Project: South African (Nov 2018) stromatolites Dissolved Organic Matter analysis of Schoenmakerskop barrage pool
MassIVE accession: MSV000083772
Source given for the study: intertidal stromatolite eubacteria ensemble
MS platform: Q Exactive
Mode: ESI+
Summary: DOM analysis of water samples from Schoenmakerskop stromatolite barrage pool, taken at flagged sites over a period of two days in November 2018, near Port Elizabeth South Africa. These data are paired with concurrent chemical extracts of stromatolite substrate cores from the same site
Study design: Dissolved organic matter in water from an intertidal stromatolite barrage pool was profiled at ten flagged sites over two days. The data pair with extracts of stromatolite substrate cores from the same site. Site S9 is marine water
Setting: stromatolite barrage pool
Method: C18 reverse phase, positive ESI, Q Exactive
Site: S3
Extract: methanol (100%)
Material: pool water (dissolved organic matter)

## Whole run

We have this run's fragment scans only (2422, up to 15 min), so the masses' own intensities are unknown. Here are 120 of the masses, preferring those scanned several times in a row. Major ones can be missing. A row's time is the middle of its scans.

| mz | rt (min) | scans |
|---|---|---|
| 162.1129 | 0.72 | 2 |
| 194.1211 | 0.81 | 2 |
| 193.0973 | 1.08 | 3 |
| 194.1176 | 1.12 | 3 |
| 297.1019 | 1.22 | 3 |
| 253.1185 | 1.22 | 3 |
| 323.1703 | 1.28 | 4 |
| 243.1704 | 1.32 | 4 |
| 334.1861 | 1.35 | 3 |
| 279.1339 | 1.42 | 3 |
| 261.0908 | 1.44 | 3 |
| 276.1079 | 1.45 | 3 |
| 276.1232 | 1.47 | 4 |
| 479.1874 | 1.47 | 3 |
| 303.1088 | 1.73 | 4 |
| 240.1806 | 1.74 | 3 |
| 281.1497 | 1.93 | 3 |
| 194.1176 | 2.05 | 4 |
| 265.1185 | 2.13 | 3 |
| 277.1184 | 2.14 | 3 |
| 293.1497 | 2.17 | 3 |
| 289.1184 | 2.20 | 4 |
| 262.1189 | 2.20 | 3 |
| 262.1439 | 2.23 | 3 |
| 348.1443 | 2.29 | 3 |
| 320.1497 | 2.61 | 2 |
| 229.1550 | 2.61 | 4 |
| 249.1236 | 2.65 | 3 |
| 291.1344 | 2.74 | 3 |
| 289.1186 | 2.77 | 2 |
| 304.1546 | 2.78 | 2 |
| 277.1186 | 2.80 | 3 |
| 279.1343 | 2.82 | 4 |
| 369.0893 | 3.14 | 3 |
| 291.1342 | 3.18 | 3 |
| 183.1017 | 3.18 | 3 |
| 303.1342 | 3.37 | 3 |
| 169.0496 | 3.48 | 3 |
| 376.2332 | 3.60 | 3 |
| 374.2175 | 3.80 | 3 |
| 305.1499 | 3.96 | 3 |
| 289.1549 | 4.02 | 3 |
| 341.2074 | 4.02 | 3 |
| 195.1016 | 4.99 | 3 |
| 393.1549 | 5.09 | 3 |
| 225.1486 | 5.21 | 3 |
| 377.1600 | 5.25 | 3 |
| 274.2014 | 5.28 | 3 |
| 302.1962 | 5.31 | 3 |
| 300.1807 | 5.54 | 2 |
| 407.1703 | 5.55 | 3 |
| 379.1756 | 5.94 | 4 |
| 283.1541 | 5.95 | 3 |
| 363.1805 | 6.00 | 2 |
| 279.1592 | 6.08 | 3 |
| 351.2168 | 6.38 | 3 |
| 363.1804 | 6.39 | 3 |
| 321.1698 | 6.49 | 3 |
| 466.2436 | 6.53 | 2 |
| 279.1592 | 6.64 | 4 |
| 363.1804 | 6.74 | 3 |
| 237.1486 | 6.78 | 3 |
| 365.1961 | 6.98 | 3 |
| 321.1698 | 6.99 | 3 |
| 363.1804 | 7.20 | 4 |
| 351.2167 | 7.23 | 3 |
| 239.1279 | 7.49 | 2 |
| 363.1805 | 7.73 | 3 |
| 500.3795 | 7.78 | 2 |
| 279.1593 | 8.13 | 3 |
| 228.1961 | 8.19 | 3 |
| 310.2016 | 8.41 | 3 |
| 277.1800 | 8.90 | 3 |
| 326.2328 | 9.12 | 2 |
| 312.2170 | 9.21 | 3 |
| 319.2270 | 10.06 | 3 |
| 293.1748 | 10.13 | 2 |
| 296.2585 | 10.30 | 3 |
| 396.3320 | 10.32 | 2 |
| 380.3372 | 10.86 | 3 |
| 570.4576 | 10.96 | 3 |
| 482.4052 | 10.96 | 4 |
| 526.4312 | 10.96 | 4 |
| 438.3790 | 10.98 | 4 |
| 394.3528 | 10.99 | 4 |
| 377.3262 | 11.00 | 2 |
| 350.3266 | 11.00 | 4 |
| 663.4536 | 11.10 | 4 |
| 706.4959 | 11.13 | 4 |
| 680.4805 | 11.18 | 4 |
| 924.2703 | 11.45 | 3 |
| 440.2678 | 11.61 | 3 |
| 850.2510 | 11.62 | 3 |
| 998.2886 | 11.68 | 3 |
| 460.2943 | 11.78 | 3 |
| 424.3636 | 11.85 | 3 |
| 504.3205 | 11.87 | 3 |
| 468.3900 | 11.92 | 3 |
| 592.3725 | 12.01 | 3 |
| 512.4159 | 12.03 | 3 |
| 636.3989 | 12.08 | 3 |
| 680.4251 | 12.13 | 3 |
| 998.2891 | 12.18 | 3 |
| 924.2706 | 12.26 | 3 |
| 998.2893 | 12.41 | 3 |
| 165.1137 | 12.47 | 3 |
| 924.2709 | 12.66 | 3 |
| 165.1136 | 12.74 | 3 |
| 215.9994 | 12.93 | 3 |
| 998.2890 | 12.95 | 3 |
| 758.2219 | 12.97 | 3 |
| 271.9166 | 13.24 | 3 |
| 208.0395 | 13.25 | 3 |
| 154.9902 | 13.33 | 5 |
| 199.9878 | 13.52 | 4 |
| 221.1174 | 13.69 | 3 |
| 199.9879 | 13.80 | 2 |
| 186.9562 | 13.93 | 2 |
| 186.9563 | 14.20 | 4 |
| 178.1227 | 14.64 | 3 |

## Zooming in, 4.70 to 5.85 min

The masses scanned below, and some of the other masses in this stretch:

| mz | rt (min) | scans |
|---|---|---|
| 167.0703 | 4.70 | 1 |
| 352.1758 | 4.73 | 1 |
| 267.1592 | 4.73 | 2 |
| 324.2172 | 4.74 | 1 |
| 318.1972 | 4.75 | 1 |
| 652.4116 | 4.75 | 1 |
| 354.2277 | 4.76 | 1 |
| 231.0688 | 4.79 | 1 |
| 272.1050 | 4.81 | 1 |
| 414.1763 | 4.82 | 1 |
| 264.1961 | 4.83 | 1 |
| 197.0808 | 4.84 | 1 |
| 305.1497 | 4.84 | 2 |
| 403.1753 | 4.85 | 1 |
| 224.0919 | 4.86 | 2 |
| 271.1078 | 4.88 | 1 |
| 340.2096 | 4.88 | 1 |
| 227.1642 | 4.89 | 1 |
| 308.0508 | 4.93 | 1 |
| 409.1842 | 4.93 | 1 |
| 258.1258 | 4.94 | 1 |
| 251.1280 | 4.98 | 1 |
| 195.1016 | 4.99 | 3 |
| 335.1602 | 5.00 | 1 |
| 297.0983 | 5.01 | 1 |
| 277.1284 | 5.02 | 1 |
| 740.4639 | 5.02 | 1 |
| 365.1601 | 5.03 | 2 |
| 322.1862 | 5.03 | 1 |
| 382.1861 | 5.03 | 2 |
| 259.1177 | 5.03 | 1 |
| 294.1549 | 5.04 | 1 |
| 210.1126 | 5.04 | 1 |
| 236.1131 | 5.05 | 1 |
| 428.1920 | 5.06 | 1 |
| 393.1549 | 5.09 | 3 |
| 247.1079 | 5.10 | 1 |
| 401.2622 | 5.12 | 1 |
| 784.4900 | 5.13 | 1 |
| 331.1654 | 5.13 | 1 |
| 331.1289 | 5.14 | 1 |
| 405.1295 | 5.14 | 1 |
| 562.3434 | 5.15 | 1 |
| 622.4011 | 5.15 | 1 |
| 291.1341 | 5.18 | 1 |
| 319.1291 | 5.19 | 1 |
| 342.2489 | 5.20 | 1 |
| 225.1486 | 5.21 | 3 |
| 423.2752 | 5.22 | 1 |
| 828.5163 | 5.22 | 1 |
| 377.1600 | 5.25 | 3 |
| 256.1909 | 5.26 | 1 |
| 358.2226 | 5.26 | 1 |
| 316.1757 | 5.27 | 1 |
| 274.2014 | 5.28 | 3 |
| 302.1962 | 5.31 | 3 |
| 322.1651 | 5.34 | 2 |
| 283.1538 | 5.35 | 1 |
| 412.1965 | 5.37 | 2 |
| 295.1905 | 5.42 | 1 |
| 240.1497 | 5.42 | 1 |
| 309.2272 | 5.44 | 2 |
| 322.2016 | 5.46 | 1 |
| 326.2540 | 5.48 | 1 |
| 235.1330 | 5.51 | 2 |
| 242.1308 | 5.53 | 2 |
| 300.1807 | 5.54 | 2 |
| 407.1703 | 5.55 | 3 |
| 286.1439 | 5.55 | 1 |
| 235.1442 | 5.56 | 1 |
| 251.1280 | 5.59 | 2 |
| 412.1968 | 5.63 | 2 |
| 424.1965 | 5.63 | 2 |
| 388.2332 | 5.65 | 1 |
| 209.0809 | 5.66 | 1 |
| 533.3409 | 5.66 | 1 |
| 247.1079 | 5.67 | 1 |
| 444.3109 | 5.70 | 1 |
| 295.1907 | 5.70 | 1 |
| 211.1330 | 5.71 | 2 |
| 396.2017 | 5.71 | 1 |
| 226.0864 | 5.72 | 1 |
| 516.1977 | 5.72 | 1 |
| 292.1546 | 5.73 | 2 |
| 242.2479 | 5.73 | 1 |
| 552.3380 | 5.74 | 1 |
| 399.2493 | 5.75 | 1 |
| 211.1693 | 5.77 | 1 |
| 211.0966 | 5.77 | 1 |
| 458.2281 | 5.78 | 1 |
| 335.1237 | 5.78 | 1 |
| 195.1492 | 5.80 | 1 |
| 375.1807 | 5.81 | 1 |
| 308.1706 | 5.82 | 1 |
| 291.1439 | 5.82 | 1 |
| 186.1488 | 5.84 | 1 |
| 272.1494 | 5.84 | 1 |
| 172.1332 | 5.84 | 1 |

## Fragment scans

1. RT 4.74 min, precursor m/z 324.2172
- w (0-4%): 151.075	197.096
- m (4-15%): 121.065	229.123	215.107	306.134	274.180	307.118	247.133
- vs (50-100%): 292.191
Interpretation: Ion formula probably C18H30NO4+. (p = 0.79).
Peak formulas, by exact mass:
121.065 = C8H9O+
229.123 = C15H17O2+
247.133 = C15H19O3+
274.180 = C17H24NO2+
292.191 = C17H26NO3+ (CH4O lost)

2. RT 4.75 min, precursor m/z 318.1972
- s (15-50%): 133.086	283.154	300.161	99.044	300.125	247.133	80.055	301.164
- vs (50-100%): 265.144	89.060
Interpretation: Fragments with one fitting formula: 99.044 C5H7O2+, 89.060 C4H9O2+. Possible markers: 89.060 (polyethylene glycol unit). Formula: undetermined. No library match.

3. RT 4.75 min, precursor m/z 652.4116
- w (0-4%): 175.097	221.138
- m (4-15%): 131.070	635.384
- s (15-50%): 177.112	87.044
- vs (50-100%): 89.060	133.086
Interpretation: C28H58O15, [M+NH4]+: HO-PEG14-OH or an isomer (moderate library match). OCCOCCOCCOCCOCCOCCOCCOCCOCCOCCOCCOCCOCCOCCO.
Peak formulas, by exact mass:
87.044 = C4H7O2+
89.060 = C4H9O2+
131.070 = C6H11O3+
133.086 = C6H13O3+
175.097 = C8H15O4+
177.112 = C8H17O4+
221.138 = C10H21O5+

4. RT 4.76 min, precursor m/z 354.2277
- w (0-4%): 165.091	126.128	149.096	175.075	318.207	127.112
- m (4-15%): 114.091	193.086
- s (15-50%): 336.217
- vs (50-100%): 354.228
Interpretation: Ion C19H32NO5+, likely [M+H]+ of C19H31NO5; structure open. (p = 0.95).
Peak formulas, by exact mass:
114.091 = C6H12NO+
126.128 = C8H16N+
127.112 = C8H15O+
149.096 = C10H13O+
165.091 = C10H13O2+
175.075 = C11H11O2+
193.086 = C11H13O3+
318.207 = C19H28NO3+ (2 H2O lost)
336.217 = C19H30NO4+ (H2O lost)
354.228 = C19H32NO5+ (precursor)

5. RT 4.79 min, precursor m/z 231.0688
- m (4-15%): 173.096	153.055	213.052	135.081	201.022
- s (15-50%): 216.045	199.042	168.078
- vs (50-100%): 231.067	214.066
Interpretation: Ion C10H15O4S+, likely [M+H]+ of C10H14O4S; structure open. (p = 0.93).
Peak formulas, by exact mass:
135.081 = C9H11O+ (CH4O3S lost)
153.055 = C8H9O3+ (C2H6OS lost)
168.078 = C9H12O3+•
199.042 = C9H11O3S+ (CH4O lost)
201.022 = C8H9O4S+ (C2H6 lost)
214.066 = C10H14O3S+•
216.045 = C9H12O4S+•
231.067 = C10H15O4S+ (precursor)
Chance of each structure for C10H14O4S [M+H]+:
1,2,3-trimethoxy-5-methylsulfinylbenzene, COc1cc(S(C)=O)cc(OC)c1OC, p=0.14
COc1cc(OC)c([S+](C)[O-])cc1OC (in silico), p=0.09
COc1cc([S+](C)[O-])c(C)c(O)c1OC (in silico), p=0.03
none of these, p=0.74

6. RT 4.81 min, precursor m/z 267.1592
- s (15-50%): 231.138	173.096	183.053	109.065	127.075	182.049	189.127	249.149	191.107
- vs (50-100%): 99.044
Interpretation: Composition C15H23O4+; not identified further. (p = 1.00).
Peak formulas, by exact mass:
99.044 = C5H7O2+
109.065 = C7H9O+
127.075 = C7H11O2+
173.096 = C12H13O+
189.127 = C13H17O+ (C2H6O3 lost)
191.107 = C12H15O2+ (C3H8O2 lost)
231.138 = C15H19O2+ (2 H2O lost)
249.149 = C15H21O3+ (H2O lost)

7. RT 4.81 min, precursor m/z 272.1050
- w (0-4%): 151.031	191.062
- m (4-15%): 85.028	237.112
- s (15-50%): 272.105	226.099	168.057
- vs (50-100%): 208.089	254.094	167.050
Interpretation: Ion C13H19ClNO3+, likely [M+H]+ of C13H18ClNO3; structure open. (p = 1.00). Likely class: Carboxylic acids and derivatives.
Peak formulas, by exact mass:
85.028 = C4H5O2+
167.050 = C9H10ClN+•
168.057 = C9H11ClN+
208.089 = C12H15ClN+ (CH2O2 + H2O lost)
226.099 = C12H17ClNO+ (CH2O2 lost)
254.094 = C13H17ClNO2+ (H2O lost)
272.105 = C13H19ClNO3+ (precursor)
Chance of each structure for C13H18ClNO3 [M+H]+:
CCC(NC(C)C(O)c1ccc(Cl)cc1)C(=O)O, p=0.47
CCC(NCC(O)c1ccc(Cl)c(C)c1)C(=O)O, p=0.03
none of these, p=0.50

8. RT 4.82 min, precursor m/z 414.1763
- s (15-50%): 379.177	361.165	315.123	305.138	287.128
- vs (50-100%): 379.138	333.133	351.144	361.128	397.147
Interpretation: Ion C19H28NO9+, likely [M+NH4]+ of C19H24O9; structure open. (p = 0.95).
Peak formulas, by exact mass:
287.128 = C17H19O4+
305.138 = C17H21O5+
315.123 = C18H19O5+
333.133 = C18H21O6+
351.144 = C18H23O7+ (CH5NO2 lost)
361.128 = C19H21O7+ (2 H2O + NH3 lost)
379.138 = C19H23O8+ (H2O + NH3 lost)

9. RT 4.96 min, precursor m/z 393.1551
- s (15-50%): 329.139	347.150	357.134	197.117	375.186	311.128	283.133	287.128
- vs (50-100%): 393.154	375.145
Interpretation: Ion C20H25O8+, likely [M+H]+ of C20H24O8; structure open. (p = 0.85).
Peak formulas, by exact mass:
197.117 = C11H17O3+
283.133 = C18H19O3+
287.128 = C17H19O4+
311.128 = C19H19O4+
329.139 = C19H21O5+ (CH2O2 + H2O lost)
357.134 = C20H21O6+ (2 H2O lost)
375.145 = C20H23O7+ (H2O lost)
393.154 = C20H25O8+ (precursor)

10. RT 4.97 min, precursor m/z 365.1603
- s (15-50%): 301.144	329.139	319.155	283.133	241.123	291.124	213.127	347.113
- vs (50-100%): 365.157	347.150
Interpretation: Ion formula probably C19H25O7+. (p = 0.83).
Peak formulas, by exact mass:
213.127 = C15H17O+
241.123 = C16H17O2+
283.133 = C18H19O3+
301.144 = C18H21O4+ (CH2O2 + H2O lost)
329.139 = C19H21O5+ (2 H2O lost)
365.157 = C19H25O7+ (precursor)

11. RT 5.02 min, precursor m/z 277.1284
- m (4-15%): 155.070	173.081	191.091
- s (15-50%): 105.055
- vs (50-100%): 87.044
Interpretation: [M+H]+ of C12H20O7; best candidate, uncertain: 3R-[3R-(3R-Hydroxybutyryloxy)-butyryloxy)buteric acid, CC(O)CC(=O)OC(C)CC(=O)OC(C)CC(=O)O. (p = 0.54).
Peak formulas, by exact mass:
87.044 = C4H7O2+
105.055 = C4H9O3+
155.070 = C8H11O3+
173.081 = C8H13O4+
191.091 = C8H15O5+ (C4H6O2 lost)
Chance of each structure for C12H20O7 [M+H]+:
3R-[3R-(3R-Hydroxybutyryloxy)-butyryloxy)buteric acid, CC(O)CC(=O)OC(C)CC(=O)OC(C)CC(=O)O, p=0.54
none of these, p=0.46

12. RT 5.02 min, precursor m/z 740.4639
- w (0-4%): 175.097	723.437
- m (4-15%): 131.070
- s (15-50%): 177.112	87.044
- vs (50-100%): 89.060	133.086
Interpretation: Likely HO-PEG16-OH, OCCOCCOCCOCCOCCOCCOCCOCCOCCOCCOCCOCCOCCOCCOCCOCCO (C32H66O17, [M+NH4]+). (p = 0.84). Likely class: Organooxygen compounds.
Peak formulas, by exact mass:
87.044 = C4H7O2+
89.060 = C4H9O2+ (*CCOCCO)
131.070 = C6H11O3+
133.086 = C6H13O3+ (*CCOCCOCCO)
177.112 = C8H17O4+ (*CCOCCOCCOCCO)
Chance of each structure for C32H66O17 [M+NH4]+:
HO-PEG16-OH, OCCOCCOCCOCCOCCOCCOCCOCCOCCOCCOCCOCCOCCOCCOCCOCCO, p=0.84
none of these, p=0.16

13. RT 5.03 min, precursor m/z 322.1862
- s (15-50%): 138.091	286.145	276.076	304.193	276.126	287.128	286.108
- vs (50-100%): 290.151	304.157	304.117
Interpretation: Ion formula probably C14H28NO7+. This spectrum alone may not be enough to confirm it.

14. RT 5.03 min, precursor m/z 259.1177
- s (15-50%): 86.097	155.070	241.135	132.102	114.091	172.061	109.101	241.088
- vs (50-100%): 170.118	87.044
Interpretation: Fragments with one fitting formula: 155.070 C8H11O3+, 114.091 C6H12NO+, 109.101 C8H13+, 87.044 C4H7O2+, 86.097 C5H12N+. Possible markers: 86.097 (leucine or isoleucine immonium). Formula: undetermined. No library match.

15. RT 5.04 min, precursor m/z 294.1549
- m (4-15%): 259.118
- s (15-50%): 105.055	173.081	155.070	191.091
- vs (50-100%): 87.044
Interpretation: Comes out with scan 11, and the two masses fit one molecule, C12H20O7, as [M+H]+ there and [M+NH4]+ here. [M+NH4]+ of C12H20O7; best candidate, uncertain: 3R-[3R-(3R-Hydroxybutyryloxy)-butyryloxy)buteric acid, CC(O)CC(=O)OC(C)CC(=O)OC(C)CC(=O)O. (p = 0.70).
Peak formulas, by exact mass:
87.044 = C4H7O2+
105.055 = C4H9O3+
155.070 = C8H11O3+
173.081 = C8H13O4+
191.091 = C8H15O5+
259.118 = C12H19O6+ (H2O + NH3 lost)
Chance of each structure for C12H20O7 [M+NH4]+:
3R-[3R-(3R-Hydroxybutyryloxy)-butyryloxy)buteric acid, CC(O)CC(=O)OC(C)CC(=O)OC(C)CC(=O)O, p=0.70
none of these, p=0.30

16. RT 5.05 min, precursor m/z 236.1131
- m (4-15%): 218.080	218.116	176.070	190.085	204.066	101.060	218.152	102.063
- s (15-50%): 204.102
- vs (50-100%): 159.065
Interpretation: Likely triacetin, CC(=O)OCC(COC(C)=O)OC(C)=O (C9H14O6, [M+NH4]+). (p = 0.76).
Peak formulas, by exact mass:
101.060 = C5H9O2+
159.065 = C7H11O4+ (C2H7NO2 lost)
Chance of each structure for C9H14O6 [M+NH4]+:
triacetin, CC(=O)OCC(COC(C)=O)OC(C)=O, p=0.76
1,1-diacetyloxypropan-2-yl acetate, CC(=O)OC(C)C(OC(C)=O)OC(C)=O, p=0.04
none of these, p=0.20

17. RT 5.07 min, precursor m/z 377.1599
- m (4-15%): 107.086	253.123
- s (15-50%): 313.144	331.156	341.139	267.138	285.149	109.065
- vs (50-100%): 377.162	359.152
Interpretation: Losses from the precursor: 2 H2O to 341.139, CH2O2 + H2O to 313.144. Fragments with one fitting formula: 109.065 C7H9O+, 107.086 C8H11+. Formula: undetermined. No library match.

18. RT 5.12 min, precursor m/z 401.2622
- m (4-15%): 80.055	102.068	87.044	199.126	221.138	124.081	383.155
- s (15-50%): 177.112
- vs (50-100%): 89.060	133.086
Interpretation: Fragments with one fitting formula: 133.086 C6H13O3+, 89.060 C4H9O2+, 87.044 C4H7O2+. Possible markers: 133.086 (polyethylene glycol unit), 89.060 (polyethylene glycol unit). Formula: undetermined. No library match.

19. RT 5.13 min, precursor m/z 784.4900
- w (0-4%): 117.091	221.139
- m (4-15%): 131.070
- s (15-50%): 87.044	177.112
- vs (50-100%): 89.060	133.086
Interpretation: Likely HO-PEG17-OH, OCCOCCOCCOCCOCCOCCOCCOCCOCCOCCOCCOCCOCCOCCOCCOCCOCCO (C34H70O18, [M+NH4]+). (p = 0.87). Likely class: Organooxygen compounds.
Peak formulas, by exact mass:
87.044 = C4H7O2+
89.060 = C4H9O2+ (*CCOCCO)
131.070 = C6H11O3+
133.086 = C6H13O3+ (*CCOCCOCCO)
177.112 = C8H17O4+ (*CCOCCOCCOCCO)
Chance of each structure for C34H70O18 [M+NH4]+:
HO-PEG17-OH, OCCOCCOCCOCCOCCOCCOCCOCCOCCOCCOCCOCCOCCOCCOCCOCCOCCO, p=0.87
none of these, p=0.13

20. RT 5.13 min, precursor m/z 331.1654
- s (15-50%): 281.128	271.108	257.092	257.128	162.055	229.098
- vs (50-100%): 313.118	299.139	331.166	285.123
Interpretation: Ion C18H23N2O4+, likely [M+H]+ of C18H22N2O4; structure open. (p = 0.75).
Peak formulas, by exact mass:
162.055 = C9H8NO2+
257.092 = C14H13N2O3+ (C4H10O lost)
257.128 = C15H17N2O2+ (C3H6O2 lost)
271.108 = C15H15N2O3+ (C3H8O lost)
281.128 = C17H17N2O2+
285.123 = C16H17N2O3+ (C2H6O lost)
299.139 = C17H19N2O3+ (CH4O lost)
331.166 = C18H23N2O4+ (precursor)

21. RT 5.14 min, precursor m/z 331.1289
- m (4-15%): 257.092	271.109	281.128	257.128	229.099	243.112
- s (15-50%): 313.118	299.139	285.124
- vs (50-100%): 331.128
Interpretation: Composition C17H19N2O5+; not identified further. A better scan would help confirm this. (p = 0.97).
Peak formulas, by exact mass:
243.112 = C14H15N2O2+ (C3H4O3 lost)
257.092 = C14H13N2O3+ (C3H6O2 lost)
257.128 = C15H17N2O2+ (C2H2O3 lost)
271.109 = C15H15N2O3+ (C2H4O2 lost)
285.124 = C16H17N2O3+ (CH2O2 lost)
313.118 = C17H17N2O4+ (H2O lost)
331.128 = C17H19N2O5+ (precursor)

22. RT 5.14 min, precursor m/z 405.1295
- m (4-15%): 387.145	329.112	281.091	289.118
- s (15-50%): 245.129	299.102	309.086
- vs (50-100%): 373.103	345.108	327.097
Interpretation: Ion C19H21N2O8+, likely [M+H]+ of C19H20N2O8; structure open. A better scan would help confirm this. (p = 0.80).
Peak formulas, by exact mass:
245.129 = C14H17N2O2+
289.118 = C15H17N2O4+
299.102 = C16H15N2O4+
309.086 = C17H13N2O4+
327.097 = C17H15N2O5+ (C2H6O3 lost)
345.108 = C17H17N2O6+ (C2H4O2 lost)
373.103 = C18H17N2O7+ (CH4O lost)

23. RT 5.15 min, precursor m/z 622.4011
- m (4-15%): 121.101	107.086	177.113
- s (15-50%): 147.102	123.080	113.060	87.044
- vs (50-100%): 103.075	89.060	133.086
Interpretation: [M+NH4]+ of C27H56O14; best candidate, uncertain: COCCOCCOCCOCCOCCOCCOCCOCCOCCOCCOCCOCCOCCO. (p = 0.58).
Peak formulas, by exact mass:
87.044 = C4H7O2+
89.060 = C4H9O2+
103.075 = C5H11O2+
107.086 = C8H11+
113.060 = C6H9O2+
123.080 = C8H11O+
133.086 = C6H13O3+
147.102 = C7H15O3+
177.113 = C8H17O4+
Chance of each structure for C27H56O14 [M+NH4]+:
COCCOCCOCCOCCOCCOCCOCCOCCOCCOCCOCCOCCOCCO, p=0.58
none of these, p=0.42

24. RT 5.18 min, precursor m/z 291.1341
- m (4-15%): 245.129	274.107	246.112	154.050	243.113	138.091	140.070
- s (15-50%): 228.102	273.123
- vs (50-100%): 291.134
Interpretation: Ion C15H19N2O4+, likely [M+H]+ of C15H18N2O4; structure open. (p = 0.81).
Peak formulas, by exact mass:
138.091 = C8H12NO+
140.070 = C7H10NO2+
154.050 = C7H8NO3+
228.102 = C14H14NO2+ (CH5NO2 lost)
243.113 = C14H15N2O2+ (CH4O2 lost)
245.129 = C14H17N2O2+ (CH2O2 lost)
246.112 = C14H16NO3+ (CH3NO lost)
273.123 = C15H17N2O3+ (H2O lost)
274.107 = C15H16NO4+ (NH3 lost)
291.134 = C15H19N2O4+ (precursor)

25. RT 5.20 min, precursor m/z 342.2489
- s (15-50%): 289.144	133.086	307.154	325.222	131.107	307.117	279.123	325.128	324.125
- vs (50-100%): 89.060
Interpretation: Composition C15H36NO7+; not identified further. A better scan would help confirm this.

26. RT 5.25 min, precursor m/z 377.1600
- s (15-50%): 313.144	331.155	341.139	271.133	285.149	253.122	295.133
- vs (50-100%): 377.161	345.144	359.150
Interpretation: Ion C20H25O7+, likely [M+H]+ of C20H24O7; structure open. (p = 0.72).
Peak formulas, by exact mass:
253.122 = C17H17O2+
271.133 = C17H19O3+
285.149 = C18H21O3+ (C2H4O4 lost)
295.133 = C19H19O3+
313.144 = C19H21O4+ (CH2O2 + H2O lost)
331.155 = C19H23O5+ (CH2O2 lost)
341.139 = C20H21O5+ (2 H2O lost)
377.161 = C20H25O7+ (precursor)

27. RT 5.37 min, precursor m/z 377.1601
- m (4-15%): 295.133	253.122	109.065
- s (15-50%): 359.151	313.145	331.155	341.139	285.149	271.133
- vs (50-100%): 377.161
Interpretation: Ion C20H25O7+, likely [M+H]+ of C20H24O7; structure open. A better scan would help confirm this. (p = 0.72).
Peak formulas, by exact mass:
109.065 = C7H9O+
253.122 = C17H17O2+
271.133 = C17H19O3+
285.149 = C18H21O3+ (C2H4O4 lost)
295.133 = C19H19O3+
331.155 = C19H23O5+ (CH2O2 lost)
377.161 = C20H25O7+ (precursor)
Chance of each structure for C20H24O7 [M+H]+:
Ailanthone, C=C1C(O)C2(O)OCC34C(CC5C(C)=CC(=O)C(O)C5(C)C23)OC(=O)CC14, p=0.17
Shinjudilactone, CC1=CC(=O)C(O)C2(C)C1CC1OC(=O)CC3C(C)C4(O)C(=O)OCC13C42, p=0.03
none of these, p=0.80

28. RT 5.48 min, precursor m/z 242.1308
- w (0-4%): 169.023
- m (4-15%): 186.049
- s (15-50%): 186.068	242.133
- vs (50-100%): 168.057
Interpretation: [M+H]+ of C13H20ClNO; best candidate, uncertain: threo-Dihydrobupropion, CC(NC(C)(C)C)C(O)c1cccc(Cl)c1. (p = 0.69).
Peak formulas, by exact mass:
168.057 = C9H11ClN+ (C4H10O lost)
186.068 = C9H13ClNO+ (C4H8 lost)
242.133 = C13H21ClNO+ (precursor)
Chance of each structure for C13H20ClNO [M+H]+:
threo-Dihydrobupropion, CC(NC(C)(C)C)C(O)c1cccc(Cl)c1, p=0.69
none of these, p=0.31

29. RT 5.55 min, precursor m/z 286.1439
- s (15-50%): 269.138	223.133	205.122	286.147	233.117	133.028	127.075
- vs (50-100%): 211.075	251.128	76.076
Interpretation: Ion C17H20NO3+, likely [M+H]+ of C17H19NO3; structure open. (p = 0.91). Likely class: Benzene and substituted derivatives. A better scan would help confirm this.
Peak formulas, by exact mass:
76.076 = C3H10NO+
127.075 = C7H11O2+
133.028 = C8H5O2+
205.122 = C13H17O2+ (C4H3NO lost)
211.075 = C14H11O2+ (C3H9NO lost)
233.117 = C14H17O3+ (C3H3N lost)

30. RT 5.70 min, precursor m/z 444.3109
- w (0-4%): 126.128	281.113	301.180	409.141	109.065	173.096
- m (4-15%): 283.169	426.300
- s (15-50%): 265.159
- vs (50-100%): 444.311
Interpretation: Ion C27H42NO4+, likely [M+H]+ of C27H41NO4; structure open. (p = 0.86). Likely class: Steroids and steroid derivatives.
Peak formulas, by exact mass:
109.065 = C7H9O+
126.128 = C8H16N+
173.096 = C12H13O+
283.169 = C19H23O2+
301.180 = C19H25O3+
426.300 = C27H40NO3+ (H2O lost)
444.311 = C27H42NO4+ (precursor)

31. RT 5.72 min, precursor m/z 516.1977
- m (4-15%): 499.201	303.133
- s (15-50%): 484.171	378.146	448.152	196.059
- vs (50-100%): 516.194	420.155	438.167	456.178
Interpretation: Losses from the precursor: CH4O to 484.171. Formula: undetermined. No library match.

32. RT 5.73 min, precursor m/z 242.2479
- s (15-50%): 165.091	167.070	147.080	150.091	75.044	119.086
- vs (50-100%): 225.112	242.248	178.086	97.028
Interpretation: Composition C15H32NO+; not identified further. A better scan would help confirm this. Some main peaks are unassigned, so the spectrum may be mixed.

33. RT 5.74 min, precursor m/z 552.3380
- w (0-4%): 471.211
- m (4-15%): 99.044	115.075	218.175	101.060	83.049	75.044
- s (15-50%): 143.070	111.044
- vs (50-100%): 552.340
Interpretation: Candidate ion formulas, none certain: C26H50NO11+ 0.77. Under C26H50NO11+: assigned ions: 218.175 C11H24NO3+, 143.070 C7H11O3+, 115.075 C6H11O2+, 111.044 C6H7O2+, 101.060 C5H9O2+, 99.044 C5H7O2+, 83.049 C5H7O+, 75.044 C3H7O2+. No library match.

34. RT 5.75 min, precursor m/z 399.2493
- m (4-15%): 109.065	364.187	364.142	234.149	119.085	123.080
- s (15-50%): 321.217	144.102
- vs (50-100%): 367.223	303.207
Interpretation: Losses from the precursor: CH4O to 367.223. Fragments with one fitting formula: 144.102 C7H14NO2+, 123.080 C8H11O+, 119.085 C9H11+, 109.065 C7H9O+. Candidate ion formulas, none certain: C20H35N2O6+ 0.43. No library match.

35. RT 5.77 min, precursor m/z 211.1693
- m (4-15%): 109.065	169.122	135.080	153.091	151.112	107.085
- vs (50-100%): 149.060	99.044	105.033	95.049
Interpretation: Ion C13H23O2+, likely [M+H]+ of C13H22O2; structure open. (p = 0.87).
Peak formulas, by exact mass:
95.049 = C6H7O+
99.044 = C5H7O2+
107.085 = C8H11+
109.065 = C7H9O+
151.112 = C10H15O+ (C3H8O lost)
153.091 = C9H13O2+ (C4H10 lost)
169.122 = C10H17O2+ (C3H6 lost)

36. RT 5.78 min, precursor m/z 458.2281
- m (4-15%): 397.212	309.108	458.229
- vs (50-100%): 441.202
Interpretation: Ion formula probably C24H32N3O6+. (p = 0.69).
Peak formulas, by exact mass:
309.108 = C14H17N2O6+
397.212 = C23H29N2O4+ (CH3NO2 lost)
441.202 = C24H29N2O6+ (NH3 lost)
458.229 = C24H32N3O6+ (precursor)

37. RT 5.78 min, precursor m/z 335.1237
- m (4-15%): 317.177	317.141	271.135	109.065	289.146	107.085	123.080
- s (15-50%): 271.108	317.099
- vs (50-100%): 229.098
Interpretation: Losses from the precursor: CH2O2 + H2O to 271.108. Fragments with one fitting formula: 123.080 C8H11O+, 109.065 C7H9O+, 107.085 C8H11+. Formula: undetermined. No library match.

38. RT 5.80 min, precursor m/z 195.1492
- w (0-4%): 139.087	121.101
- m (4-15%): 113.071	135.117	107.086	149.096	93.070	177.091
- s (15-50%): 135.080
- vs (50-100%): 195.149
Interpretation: Ion formula probably C11H19N2O+. (p = 0.82).
Peak formulas, by exact mass:
93.070 = C7H9+
107.086 = C8H11+ (C3H8N2O lost)
113.071 = C5H9N2O+ (C6H10 lost)
135.080 = C9H11O+ (C2H8N2 lost)
135.117 = C10H15+ (CH4N2O lost)
139.087 = C7H11N2O+ (C4H8 lost)
149.096 = C10H13O+ (CH6N2 lost)
195.149 = C11H19N2O+ (precursor)

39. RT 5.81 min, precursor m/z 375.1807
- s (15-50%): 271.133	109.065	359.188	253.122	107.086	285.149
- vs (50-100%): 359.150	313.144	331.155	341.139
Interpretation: Composition C21H27O6+; not identified further. (p = 0.96).
Peak formulas, by exact mass:
107.086 = C8H11+
109.065 = C7H9O+
253.122 = C17H17O2+
271.133 = C17H19O3+
285.149 = C18H21O3+ (C3H6O3 lost)
313.144 = C19H21O4+ (C2H6O2 lost)
341.139 = C20H21O5+

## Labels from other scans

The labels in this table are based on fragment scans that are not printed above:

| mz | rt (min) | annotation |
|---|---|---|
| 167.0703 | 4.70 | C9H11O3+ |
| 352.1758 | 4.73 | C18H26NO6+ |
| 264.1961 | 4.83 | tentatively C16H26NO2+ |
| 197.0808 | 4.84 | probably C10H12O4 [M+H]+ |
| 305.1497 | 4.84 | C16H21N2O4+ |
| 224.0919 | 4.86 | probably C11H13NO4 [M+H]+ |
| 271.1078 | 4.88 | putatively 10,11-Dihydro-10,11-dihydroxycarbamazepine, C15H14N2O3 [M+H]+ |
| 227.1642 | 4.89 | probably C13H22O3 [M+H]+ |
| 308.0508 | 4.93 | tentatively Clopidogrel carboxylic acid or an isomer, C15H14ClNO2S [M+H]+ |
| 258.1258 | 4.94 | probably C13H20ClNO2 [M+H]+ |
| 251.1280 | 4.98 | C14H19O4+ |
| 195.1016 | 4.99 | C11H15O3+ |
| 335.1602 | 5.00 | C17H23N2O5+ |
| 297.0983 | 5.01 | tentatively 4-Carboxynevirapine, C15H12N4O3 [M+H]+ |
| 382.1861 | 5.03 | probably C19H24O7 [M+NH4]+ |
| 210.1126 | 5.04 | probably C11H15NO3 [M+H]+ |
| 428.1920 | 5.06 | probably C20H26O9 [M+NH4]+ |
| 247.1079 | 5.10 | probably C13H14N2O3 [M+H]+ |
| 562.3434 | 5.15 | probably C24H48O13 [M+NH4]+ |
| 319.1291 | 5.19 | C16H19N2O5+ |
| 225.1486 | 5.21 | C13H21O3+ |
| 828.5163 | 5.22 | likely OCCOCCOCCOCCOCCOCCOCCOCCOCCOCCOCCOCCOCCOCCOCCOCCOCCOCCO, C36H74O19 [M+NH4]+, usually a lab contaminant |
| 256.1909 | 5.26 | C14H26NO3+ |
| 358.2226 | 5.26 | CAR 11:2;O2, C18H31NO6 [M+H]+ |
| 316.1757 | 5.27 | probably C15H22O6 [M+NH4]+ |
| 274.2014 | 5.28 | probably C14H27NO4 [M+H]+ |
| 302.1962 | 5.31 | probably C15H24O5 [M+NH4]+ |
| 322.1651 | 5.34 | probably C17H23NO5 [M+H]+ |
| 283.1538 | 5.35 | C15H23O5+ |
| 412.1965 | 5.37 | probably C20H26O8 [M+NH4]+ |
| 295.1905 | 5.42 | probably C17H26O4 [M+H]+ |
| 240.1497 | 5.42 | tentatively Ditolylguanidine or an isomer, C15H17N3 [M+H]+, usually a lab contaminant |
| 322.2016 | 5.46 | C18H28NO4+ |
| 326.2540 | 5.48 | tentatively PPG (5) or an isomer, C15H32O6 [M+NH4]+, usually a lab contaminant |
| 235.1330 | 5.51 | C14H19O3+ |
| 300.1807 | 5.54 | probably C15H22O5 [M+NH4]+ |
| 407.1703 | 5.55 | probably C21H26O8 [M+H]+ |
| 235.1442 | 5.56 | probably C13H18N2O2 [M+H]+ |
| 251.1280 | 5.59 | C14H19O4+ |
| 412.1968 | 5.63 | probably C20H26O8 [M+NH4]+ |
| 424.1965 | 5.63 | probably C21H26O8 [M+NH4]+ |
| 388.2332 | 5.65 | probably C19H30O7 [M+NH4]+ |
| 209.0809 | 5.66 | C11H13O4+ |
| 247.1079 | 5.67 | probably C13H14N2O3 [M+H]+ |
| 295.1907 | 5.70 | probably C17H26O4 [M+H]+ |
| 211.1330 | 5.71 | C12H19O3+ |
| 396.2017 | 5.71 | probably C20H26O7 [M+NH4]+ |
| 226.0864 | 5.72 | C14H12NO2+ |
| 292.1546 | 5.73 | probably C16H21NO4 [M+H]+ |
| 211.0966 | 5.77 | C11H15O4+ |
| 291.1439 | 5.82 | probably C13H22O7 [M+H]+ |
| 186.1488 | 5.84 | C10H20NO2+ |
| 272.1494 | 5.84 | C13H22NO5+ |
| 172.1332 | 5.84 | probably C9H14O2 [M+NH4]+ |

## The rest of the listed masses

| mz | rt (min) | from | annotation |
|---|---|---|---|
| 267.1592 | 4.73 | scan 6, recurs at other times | C15H23O4+ (perhaps background, or a peak's tail) |
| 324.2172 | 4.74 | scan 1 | tentatively C18H30NO4+ |
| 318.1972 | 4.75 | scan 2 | no label |
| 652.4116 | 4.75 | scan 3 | tentatively HO-PEG14-OH or an isomer, C28H58O15 [M+NH4]+, usually a lab contaminant |
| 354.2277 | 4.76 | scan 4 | probably C19H31NO5 [M+H]+ |
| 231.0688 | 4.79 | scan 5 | probably C10H14O4S [M+H]+ |
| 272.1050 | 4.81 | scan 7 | probably C13H18ClNO3 [M+H]+ |
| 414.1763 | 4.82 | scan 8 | probably C19H24O9 [M+NH4]+ |
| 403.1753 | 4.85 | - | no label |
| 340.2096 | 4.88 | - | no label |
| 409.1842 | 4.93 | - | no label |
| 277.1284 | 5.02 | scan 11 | tentatively 3R-[3R-(3R-Hydroxybutyryloxy)-butyryloxy)buteric acid, C12H20O7 [M+H]+ |
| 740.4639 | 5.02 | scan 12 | likely HO-PEG16-OH, C32H66O17 [M+NH4]+, usually a lab contaminant |
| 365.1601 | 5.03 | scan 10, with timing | probably [M+H]+ of the molecule that gives 382.1861 (C19H24O7) |
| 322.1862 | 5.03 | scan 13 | tentatively C14H28NO7+ |
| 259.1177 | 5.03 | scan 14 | no label |
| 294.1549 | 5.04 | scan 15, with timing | probably [M+NH4]+ of the molecule that gives 277.1284 (C12H20O7) |
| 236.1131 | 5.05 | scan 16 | likely triacetin, C9H14O6 [M+NH4]+ |
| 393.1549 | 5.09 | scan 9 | probably C20H24O8 [M+H]+ |
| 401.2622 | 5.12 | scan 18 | no label |
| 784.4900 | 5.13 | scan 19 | likely HO-PEG17-OH, C34H70O18 [M+NH4]+, usually a lab contaminant |
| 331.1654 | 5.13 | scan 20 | probably C18H22N2O4 [M+H]+ |
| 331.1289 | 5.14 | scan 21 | probably C17H19N2O5+ |
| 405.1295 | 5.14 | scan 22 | probably C19H20N2O8 [M+H]+ |
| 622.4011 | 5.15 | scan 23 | tentatively COCCOCCOCCOCCOCCOCCOCCOCCOCCOCCOCCOCCOCCO, C27H56O14 [M+NH4]+, usually a lab contaminant |
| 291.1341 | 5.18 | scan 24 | probably C15H18N2O4 [M+H]+ |
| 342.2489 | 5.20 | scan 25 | probably C15H36NO7+, in a PEG-type series, so probably a contaminant |
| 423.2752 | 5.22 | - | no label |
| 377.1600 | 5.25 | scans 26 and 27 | probably C20H24O7 [M+H]+ |
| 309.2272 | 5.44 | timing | probably [M+H]+ of the molecule that gives 326.2540 (tentatively PPG (5) or an isomer), usually a lab contaminant |
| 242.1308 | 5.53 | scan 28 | tentatively threo-Dihydrobupropion, C13H20ClNO [M+H]+ |
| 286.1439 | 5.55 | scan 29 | probably C17H19NO3 [M+H]+ |
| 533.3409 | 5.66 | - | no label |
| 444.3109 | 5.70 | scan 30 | probably C27H41NO4 [M+H]+ |
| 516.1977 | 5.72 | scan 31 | no label |
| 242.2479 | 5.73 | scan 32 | probably C15H32NO+ (the spectrum may be mixed) |
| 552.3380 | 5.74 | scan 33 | no label |
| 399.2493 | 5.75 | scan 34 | no label |
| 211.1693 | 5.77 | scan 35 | probably C13H22O2 [M+H]+ |
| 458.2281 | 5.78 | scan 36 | tentatively C24H32N3O6+ |
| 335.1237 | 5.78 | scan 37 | no label |
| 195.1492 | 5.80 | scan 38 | tentatively C11H19N2O+ |
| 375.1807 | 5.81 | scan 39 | C21H27O6+ |
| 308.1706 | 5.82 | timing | probably [M+NH4]+ of the molecule that gives 291.1439 (C13H22O7) |

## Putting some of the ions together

- At 5.02 min, 2 masses probably come from one molecule, tentatively 3R-[3R-(3R-Hydroxybutyryloxy)-butyryloxy)buteric acid (C12H20O7): 277.1284 [M+H]+ and 294.1549 [M+NH4]+.
- At 5.03 min, 2 masses probably come from one molecule, C19H24O7: 382.1861 [M+NH4]+ and 365.1601 [M+H]+.
- At 5.48 min, 2 masses probably come from one molecule, tentatively PPG (5) or an isomer (C15H32O6), usually a lab contaminant: 326.2540 [M+NH4]+ and 309.2272 [M+H]+.
- At 5.82 min, 2 masses probably come from one molecule, C13H22O7: 291.1439 [M+H]+ and 308.1706 [M+NH4]+.